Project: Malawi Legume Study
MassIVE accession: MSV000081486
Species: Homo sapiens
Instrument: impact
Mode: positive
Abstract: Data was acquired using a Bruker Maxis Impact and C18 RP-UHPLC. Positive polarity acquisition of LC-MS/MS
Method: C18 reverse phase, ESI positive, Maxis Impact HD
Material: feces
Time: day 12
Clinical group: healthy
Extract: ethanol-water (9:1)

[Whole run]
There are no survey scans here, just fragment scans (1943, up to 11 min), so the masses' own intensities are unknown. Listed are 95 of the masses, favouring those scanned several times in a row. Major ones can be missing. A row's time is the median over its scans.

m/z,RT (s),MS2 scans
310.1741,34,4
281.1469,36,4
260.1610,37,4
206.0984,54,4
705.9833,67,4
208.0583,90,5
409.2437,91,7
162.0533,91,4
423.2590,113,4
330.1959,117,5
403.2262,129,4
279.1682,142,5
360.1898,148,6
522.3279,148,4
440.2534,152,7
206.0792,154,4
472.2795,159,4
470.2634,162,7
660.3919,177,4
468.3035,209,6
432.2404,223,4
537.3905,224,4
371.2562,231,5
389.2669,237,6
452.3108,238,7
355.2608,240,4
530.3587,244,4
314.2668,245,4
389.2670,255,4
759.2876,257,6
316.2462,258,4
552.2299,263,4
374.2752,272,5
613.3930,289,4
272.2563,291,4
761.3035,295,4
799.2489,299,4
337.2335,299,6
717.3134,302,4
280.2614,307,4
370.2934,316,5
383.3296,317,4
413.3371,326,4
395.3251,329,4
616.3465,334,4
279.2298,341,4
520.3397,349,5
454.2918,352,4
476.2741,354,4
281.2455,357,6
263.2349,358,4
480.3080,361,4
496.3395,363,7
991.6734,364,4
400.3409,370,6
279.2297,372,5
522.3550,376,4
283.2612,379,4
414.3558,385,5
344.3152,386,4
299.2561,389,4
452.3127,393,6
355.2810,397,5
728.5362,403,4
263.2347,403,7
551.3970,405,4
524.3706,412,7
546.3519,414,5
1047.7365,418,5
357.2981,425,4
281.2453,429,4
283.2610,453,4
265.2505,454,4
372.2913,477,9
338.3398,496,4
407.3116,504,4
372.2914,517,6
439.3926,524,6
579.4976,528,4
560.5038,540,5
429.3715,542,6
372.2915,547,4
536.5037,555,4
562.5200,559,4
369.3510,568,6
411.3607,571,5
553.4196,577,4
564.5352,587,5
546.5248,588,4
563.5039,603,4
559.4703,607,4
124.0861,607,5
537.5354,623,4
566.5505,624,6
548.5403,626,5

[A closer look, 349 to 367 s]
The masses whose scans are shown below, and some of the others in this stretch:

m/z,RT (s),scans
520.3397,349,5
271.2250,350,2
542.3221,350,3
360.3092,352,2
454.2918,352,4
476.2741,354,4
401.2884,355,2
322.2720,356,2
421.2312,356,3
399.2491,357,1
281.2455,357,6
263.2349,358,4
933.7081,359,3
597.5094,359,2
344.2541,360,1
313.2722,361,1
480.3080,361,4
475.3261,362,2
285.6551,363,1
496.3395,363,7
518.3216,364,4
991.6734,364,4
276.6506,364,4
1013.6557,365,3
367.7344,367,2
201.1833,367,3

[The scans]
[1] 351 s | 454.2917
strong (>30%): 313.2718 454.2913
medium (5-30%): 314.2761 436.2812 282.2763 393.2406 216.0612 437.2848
lysophosphatidylethanolamine; LPE 16:0; C21H44NO7P; [M+H]+.
Peak assignments: m/z 216.0612 C5H15NO6P+; m/z 282.2763 C18H36NO+ (loss of C3H9O6P); m/z 313.2718 C19H37O3+ (loss of C2H8NO4P); m/z 393.2406 C19H38O6P+ (loss of C2H7NO); m/z 436.2812 C21H43NO6P+ (loss of H2O); m/z 454.2913 precursor

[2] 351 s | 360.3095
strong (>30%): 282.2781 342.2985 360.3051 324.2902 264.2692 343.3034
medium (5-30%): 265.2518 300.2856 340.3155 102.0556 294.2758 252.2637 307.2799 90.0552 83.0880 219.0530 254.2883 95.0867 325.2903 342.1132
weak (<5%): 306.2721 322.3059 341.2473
Tentative: Cer 20:0;O3 (C20H41NO4, [M+H]+). Sum composition; the individual chains are not resolved. Class: ceramide.
Peak assignments: m/z 95.0867 C7H11+; m/z 102.0556 C4H8NO2+; m/z 264.2692 C18H34N+; m/z 265.2518 C18H33O+; m/z 282.2781 C18H36NO+ (loss of C2H6O3); m/z 294.2758 C19H36NO+; m/z 300.2856 C18H38NO2+ (loss of C2H4O2); m/z 324.2902 C20H38NO2+ (loss of 2 H2O); m/z 342.2985 C20H40NO3+ (loss of H2O)

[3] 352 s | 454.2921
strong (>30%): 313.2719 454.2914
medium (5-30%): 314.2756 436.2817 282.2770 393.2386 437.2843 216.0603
Level 3: LPE 16:0 | C21H44NO7P | [M+H]+.
Peak assignments: m/z 216.0603 C5H15NO6P+; m/z 282.2770 C18H36NO+ (loss of C3H9O6P); m/z 313.2719 C19H37O3+ (loss of C2H8NO4P); m/z 393.2386 C19H38O6P+ (loss of C2H7NO); m/z 436.2817 C21H43NO6P+ (loss of H2O); m/z 454.2914 precursor

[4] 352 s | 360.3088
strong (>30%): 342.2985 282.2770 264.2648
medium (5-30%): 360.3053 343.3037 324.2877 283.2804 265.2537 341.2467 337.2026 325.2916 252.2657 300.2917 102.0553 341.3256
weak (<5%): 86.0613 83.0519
C20H41NO4, [M+H]+: Cer 20:0;O3 or an isomer (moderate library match). (ceramide).
Peak assignments: m/z 86.0613 C4H8NO+; m/z 102.0553 C4H8NO2+; m/z 252.2657 C17H34N+ (loss of C3H8O4); m/z 264.2648 C18H34N+; m/z 265.2537 C18H33O+; m/z 282.2770 C18H36NO+ (loss of C2H6O3); m/z 300.2917 C18H38NO2+ (loss of C2H4O2); m/z 324.2877 C20H38NO2+ (loss of 2 H2O); m/z 342.2985 C20H40NO3+ (loss of H2O)

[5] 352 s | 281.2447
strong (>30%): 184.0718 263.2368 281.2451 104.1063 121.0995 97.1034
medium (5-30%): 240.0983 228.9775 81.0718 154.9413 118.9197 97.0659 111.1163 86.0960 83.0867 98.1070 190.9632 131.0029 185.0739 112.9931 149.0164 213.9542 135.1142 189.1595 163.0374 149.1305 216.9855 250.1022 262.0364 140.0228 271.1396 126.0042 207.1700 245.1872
Neutral losses: H2O to 263.2368. Fragments with one fitting formula: 111.1163 C8H15+, 104.1063 C5H14NO+.

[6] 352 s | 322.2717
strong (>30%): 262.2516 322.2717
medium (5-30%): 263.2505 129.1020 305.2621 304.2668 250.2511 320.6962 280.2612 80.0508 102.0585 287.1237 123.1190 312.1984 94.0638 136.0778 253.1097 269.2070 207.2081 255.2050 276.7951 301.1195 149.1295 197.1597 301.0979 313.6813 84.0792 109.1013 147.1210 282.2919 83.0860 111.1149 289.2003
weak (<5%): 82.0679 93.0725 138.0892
Composition C20H36NO2+; not identified further.
Peak assignments: m/z 80.0508 C5H6N+; m/z 83.0860 C6H11+; m/z 84.0792 C5H10N+; m/z 94.0638 C6H8N+; m/z 109.1013 C8H13+; m/z 111.1149 C8H15+; m/z 138.0892 C8H12NO+ (loss of C12H24O); m/z 207.2081 C15H27+ (loss of C5H9NO2); m/z 250.2511 C17H32N+ (loss of C3H4O2); m/z 262.2516 C18H32N+ (loss of C2H4O2); m/z 280.2612 C18H34NO+ (loss of C2H2O); m/z 322.2717 precursor

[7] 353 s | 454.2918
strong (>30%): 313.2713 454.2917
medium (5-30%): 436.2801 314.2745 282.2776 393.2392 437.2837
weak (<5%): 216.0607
Level 3: LPE 16:0 | C21H44NO7P | [M+H]+.
Peak assignments: m/z 216.0607 C5H15NO6P+; m/z 282.2776 C18H36NO+ (loss of C3H9O6P); m/z 313.2713 C19H37O3+ (loss of C2H8NO4P); m/z 393.2392 C19H38O6P+ (loss of C2H7NO); m/z 436.2801 C21H43NO6P+ (loss of H2O); m/z 454.2917 precursor

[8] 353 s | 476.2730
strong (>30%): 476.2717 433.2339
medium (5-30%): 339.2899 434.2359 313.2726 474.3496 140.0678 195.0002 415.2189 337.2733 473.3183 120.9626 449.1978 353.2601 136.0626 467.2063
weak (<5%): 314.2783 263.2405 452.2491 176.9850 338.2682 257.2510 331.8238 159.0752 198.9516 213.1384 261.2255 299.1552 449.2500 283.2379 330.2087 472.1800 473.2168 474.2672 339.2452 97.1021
Comes out with scan 1, and the two masses fit one molecule, C21H44NO7P, as [M+H]+ there and [M+Na]+ here. Likely the lipid LPE 16:0 (C21H44NO7P, [M+Na]+).
Peak assignments: m/z 97.1021 C7H13+; m/z 140.0678 C5H11NNaO2+; m/z 313.2726 C19H37O3+ (loss of C2H7NNaO4P); m/z 339.2899 C19H40NaO3+ (loss of C2H4NO4P); m/z 415.2189 C19H37NaO6P+ (loss of C2H7NO); m/z 433.2339 C19H39NaO7P+ (loss of C2H5N)

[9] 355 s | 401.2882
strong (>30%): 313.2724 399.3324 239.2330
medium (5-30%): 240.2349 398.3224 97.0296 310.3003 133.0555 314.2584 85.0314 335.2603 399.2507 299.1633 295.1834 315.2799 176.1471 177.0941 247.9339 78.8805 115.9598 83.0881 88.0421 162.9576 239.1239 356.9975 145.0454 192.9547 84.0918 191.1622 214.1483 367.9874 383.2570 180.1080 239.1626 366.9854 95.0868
Ion formula probably C22H41O6+. A better scan would help confirm this.

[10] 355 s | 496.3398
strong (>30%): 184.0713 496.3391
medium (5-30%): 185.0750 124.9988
Composition C24H51NO7P+; not identified further. Class: Glycerophospholipids.
Peak assignments: m/z 124.9988 C2H6O4P+; m/z 184.0713 C5H15NO4P+; m/z 496.3391 precursor

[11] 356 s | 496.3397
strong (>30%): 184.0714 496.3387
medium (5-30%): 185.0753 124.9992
Composition C24H51NO7P+; not identified further. Class: Glycerophospholipids.
Peak assignments: m/z 124.9992 C2H6O4P+; m/z 184.0714 C5H15NO4P+; m/z 496.3387 precursor

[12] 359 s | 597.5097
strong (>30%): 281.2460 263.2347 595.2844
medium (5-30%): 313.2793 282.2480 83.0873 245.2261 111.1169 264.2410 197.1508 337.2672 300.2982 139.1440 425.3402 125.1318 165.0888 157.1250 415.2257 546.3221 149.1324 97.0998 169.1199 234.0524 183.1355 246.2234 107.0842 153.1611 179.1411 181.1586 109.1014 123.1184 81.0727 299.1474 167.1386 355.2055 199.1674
Composition C36H69O6+; not identified further. Class: Fatty Acyls.
Peak assignments: m/z 97.0998 C7H13+; m/z 107.0842 C8H11+; m/z 109.1014 C8H13+; m/z 111.1169 C8H15+; m/z 125.1318 C9H17+; m/z 149.1324 C11H17+; m/z 165.0888 C10H13O2+; m/z 169.1199 C10H17O2+; m/z 179.1411 C12H19O+; m/z 181.1586 C12H21O+; m/z 183.1355 C11H19O2+; m/z 197.1508 C12H21O2+; m/z 199.1674 C12H23O2+; m/z 245.2261 C18H29+; m/z 263.2347 C18H31O+; m/z 281.2460 C18H33O2+

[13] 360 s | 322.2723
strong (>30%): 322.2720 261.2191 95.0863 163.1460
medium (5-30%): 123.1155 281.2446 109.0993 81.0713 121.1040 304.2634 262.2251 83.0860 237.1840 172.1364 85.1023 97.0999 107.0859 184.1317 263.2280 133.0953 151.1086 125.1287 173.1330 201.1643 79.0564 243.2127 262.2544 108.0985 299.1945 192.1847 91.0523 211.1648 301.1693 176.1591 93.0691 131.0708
Composition C20H36NO2+; not identified further.
Peak assignments: m/z 81.0713 C6H9+; m/z 83.0860 C6H11+; m/z 85.1023 C6H13+; m/z 91.0523 C7H7+; m/z 93.0691 C7H9+; m/z 95.0863 C7H11+; m/z 97.0999 C7H13+; m/z 107.0859 C8H11+; m/z 109.0993 C8H13+; m/z 123.1155 C9H15+ (loss of C11H21NO2); m/z 163.1460 C12H19+ (loss of C8H17NO2); m/z 173.1330 C13H17+; m/z 184.1317 C10H18NO2+ (loss of C10H18); m/z 237.1840 C15H25O2+ (loss of C5H11N); m/z 243.2127 C18H27+; m/z 261.2191 C18H29O+ (loss of C2H7NO); m/z 262.2544 C18H32N+ (loss of C2H4O2); m/z 281.2446 C18H33O2+ (loss of C2H3N); m/z 304.2634 C20H34NO+ (loss of H2O); m/z 322.2720 precursor

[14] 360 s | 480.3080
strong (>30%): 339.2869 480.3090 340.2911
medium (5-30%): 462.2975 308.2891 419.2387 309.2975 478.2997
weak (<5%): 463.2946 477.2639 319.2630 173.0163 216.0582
LPE 18:1, C23H46NO7P, [M+H]+; lysophosphatidylethanolamine by its class-specific fragments. The chain is known only by its carbons and double bonds.
Peak assignments: m/z 319.2630 C21H35O2+; m/z 339.2869 C21H39O3+ (loss of C2H8NO4P); m/z 462.2975 C23H45NO6P+ (loss of H2O); m/z 480.3090 precursor

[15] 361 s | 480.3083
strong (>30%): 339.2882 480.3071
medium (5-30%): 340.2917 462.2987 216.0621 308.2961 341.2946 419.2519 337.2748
Level 3: LPE 18:1 | C23H46NO7P | [M+H]+.
Peak assignments: m/z 216.0621 C5H15NO6P+; m/z 308.2961 C20H38NO+ (loss of C3H9O6P); m/z 337.2748 C21H37O3+; m/z 339.2882 C21H39O3+ (loss of C2H8NO4P); m/z 419.2519 C21H40O6P+ (loss of C2H7NO); m/z 462.2987 C23H45NO6P+ (loss of H2O); m/z 480.3071 precursor

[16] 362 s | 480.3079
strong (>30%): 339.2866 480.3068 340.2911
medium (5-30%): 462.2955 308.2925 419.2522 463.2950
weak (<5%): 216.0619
Level 3: LPE 18:1 | C23H46NO7P | [M+H]+. The chain is known only by its carbons and double bonds.
Peak assignments: m/z 216.0619 C5H15NO6P+; m/z 308.2925 C20H38NO+ (loss of C3H9O6P); m/z 339.2866 C21H39O3+ (loss of C2H8NO4P); m/z 419.2522 C21H40O6P+ (loss of C2H7NO); m/z 462.2955 C23H45NO6P+ (loss of H2O); m/z 480.3068 precursor

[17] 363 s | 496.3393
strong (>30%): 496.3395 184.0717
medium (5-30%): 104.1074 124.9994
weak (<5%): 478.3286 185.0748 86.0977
Lipid: LPC 16:0 (C24H50NO7P, [M+H]+). Branching and the place of the chain on the backbone are not determined.
Peak assignments: m/z 86.0977 C5H12N+; m/z 104.1074 C5H14NO+; m/z 124.9994 C2H6O4P+; m/z 184.0717 C5H15NO4P+; m/z 478.3286 C24H49NO6P+ (loss of H2O); m/z 496.3395 precursor

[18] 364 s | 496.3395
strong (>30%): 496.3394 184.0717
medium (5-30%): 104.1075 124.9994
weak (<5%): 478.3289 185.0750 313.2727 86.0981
[M+H]+ of LPC 16:0, C24H50NO7P (rule-based lipid annotation). Branching and the place of the chain on the backbone are not determined.
Peak assignments: m/z 104.1075 C5H14NO+; m/z 124.9994 C2H6O4P+; m/z 184.0717 C5H15NO4P+; m/z 313.2727 C19H37O3+ (loss of C5H14NO4P); m/z 478.3289 C24H49NO6P+ (loss of H2O); m/z 496.3394 precursor

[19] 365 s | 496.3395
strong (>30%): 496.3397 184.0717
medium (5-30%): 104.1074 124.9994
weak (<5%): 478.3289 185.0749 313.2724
lysophosphatidylcholine; LPC 16:0; C24H50NO7P; [M+H]+. Branching and the place of the chain on the backbone are not determined.
Peak assignments: m/z 104.1074 C5H14NO+; m/z 124.9994 C2H6O4P+; m/z 184.0717 C5H15NO4P+; m/z 313.2724 C19H37O3+ (loss of C5H14NO4P); m/z 478.3289 C24H49NO6P+ (loss of H2O); m/z 496.3397 precursor

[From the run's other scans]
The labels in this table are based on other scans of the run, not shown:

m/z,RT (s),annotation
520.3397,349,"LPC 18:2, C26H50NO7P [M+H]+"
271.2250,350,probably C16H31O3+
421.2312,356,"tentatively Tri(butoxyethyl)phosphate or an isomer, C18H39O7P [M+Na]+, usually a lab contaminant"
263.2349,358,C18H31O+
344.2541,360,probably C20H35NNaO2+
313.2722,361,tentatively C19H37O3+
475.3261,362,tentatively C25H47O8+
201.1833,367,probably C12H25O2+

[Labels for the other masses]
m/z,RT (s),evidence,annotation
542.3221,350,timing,probably [M+Na]+ of the molecule that gives 520.3397 (LPC 18:2)
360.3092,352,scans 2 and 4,"tentatively Cer 20:0;O3 or an isomer, C20H41NO4 [M+H]+"
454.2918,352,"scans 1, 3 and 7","LPE 16:0, C21H44NO7P [M+H]+"
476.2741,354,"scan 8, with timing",probably [M+Na]+ of the molecule that gives 454.2918 (LPE 16:0)
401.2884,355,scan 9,tentatively C22H41O6+
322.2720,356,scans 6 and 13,C20H36NO2+
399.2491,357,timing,"probably [M+H]+ of the molecule that gives 421.2312 (tentatively Tri(butoxyethyl)phosphate or an isomer), usually a lab contaminant"
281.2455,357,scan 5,unlabelled
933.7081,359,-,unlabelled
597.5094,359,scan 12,C36H69O6+
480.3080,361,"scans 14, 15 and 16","LPE 18:1, C23H46NO7P [M+H]+"
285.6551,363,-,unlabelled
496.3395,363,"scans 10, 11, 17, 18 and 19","LPC 16:0, C24H50NO7P [M+H]+"
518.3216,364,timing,probably [M+Na]+ of the molecule that gives 496.3395 (LPC 16:0)
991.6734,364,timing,probably [2M+H]+ of the molecule that gives 496.3395 (LPC 16:0)
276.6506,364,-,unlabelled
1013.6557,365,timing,probably [2M+Na]+ of the molecule that gives 496.3395 (LPC 16:0)
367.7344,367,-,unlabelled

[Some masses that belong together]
- At 349 s, 2 masses probably come from one molecule, LPC 18:2 (C26H50NO7P): 520.3397 [M+H]+ and 542.3221 [M+Na]+.
- At 352 s, 2 masses probably come from one molecule, LPE 16:0 (C21H44NO7P): 454.2918 [M+H]+ and 476.2741 [M+Na]+.
- At 356 s, 2 masses probably come from one molecule, tentatively Tri(butoxyethyl)phosphate or an isomer (C18H39O7P), usually a lab contaminant: 421.2312 [M+Na]+ and 399.2491 [M+H]+.
- At 363 s, 4 masses probably come from one molecule, LPC 16:0 (C24H50NO7P): 496.3395 [M+H]+, 518.3216 [M+Na]+, 991.6734 [2M+H]+ and 1013.6557 [2M+Na]+.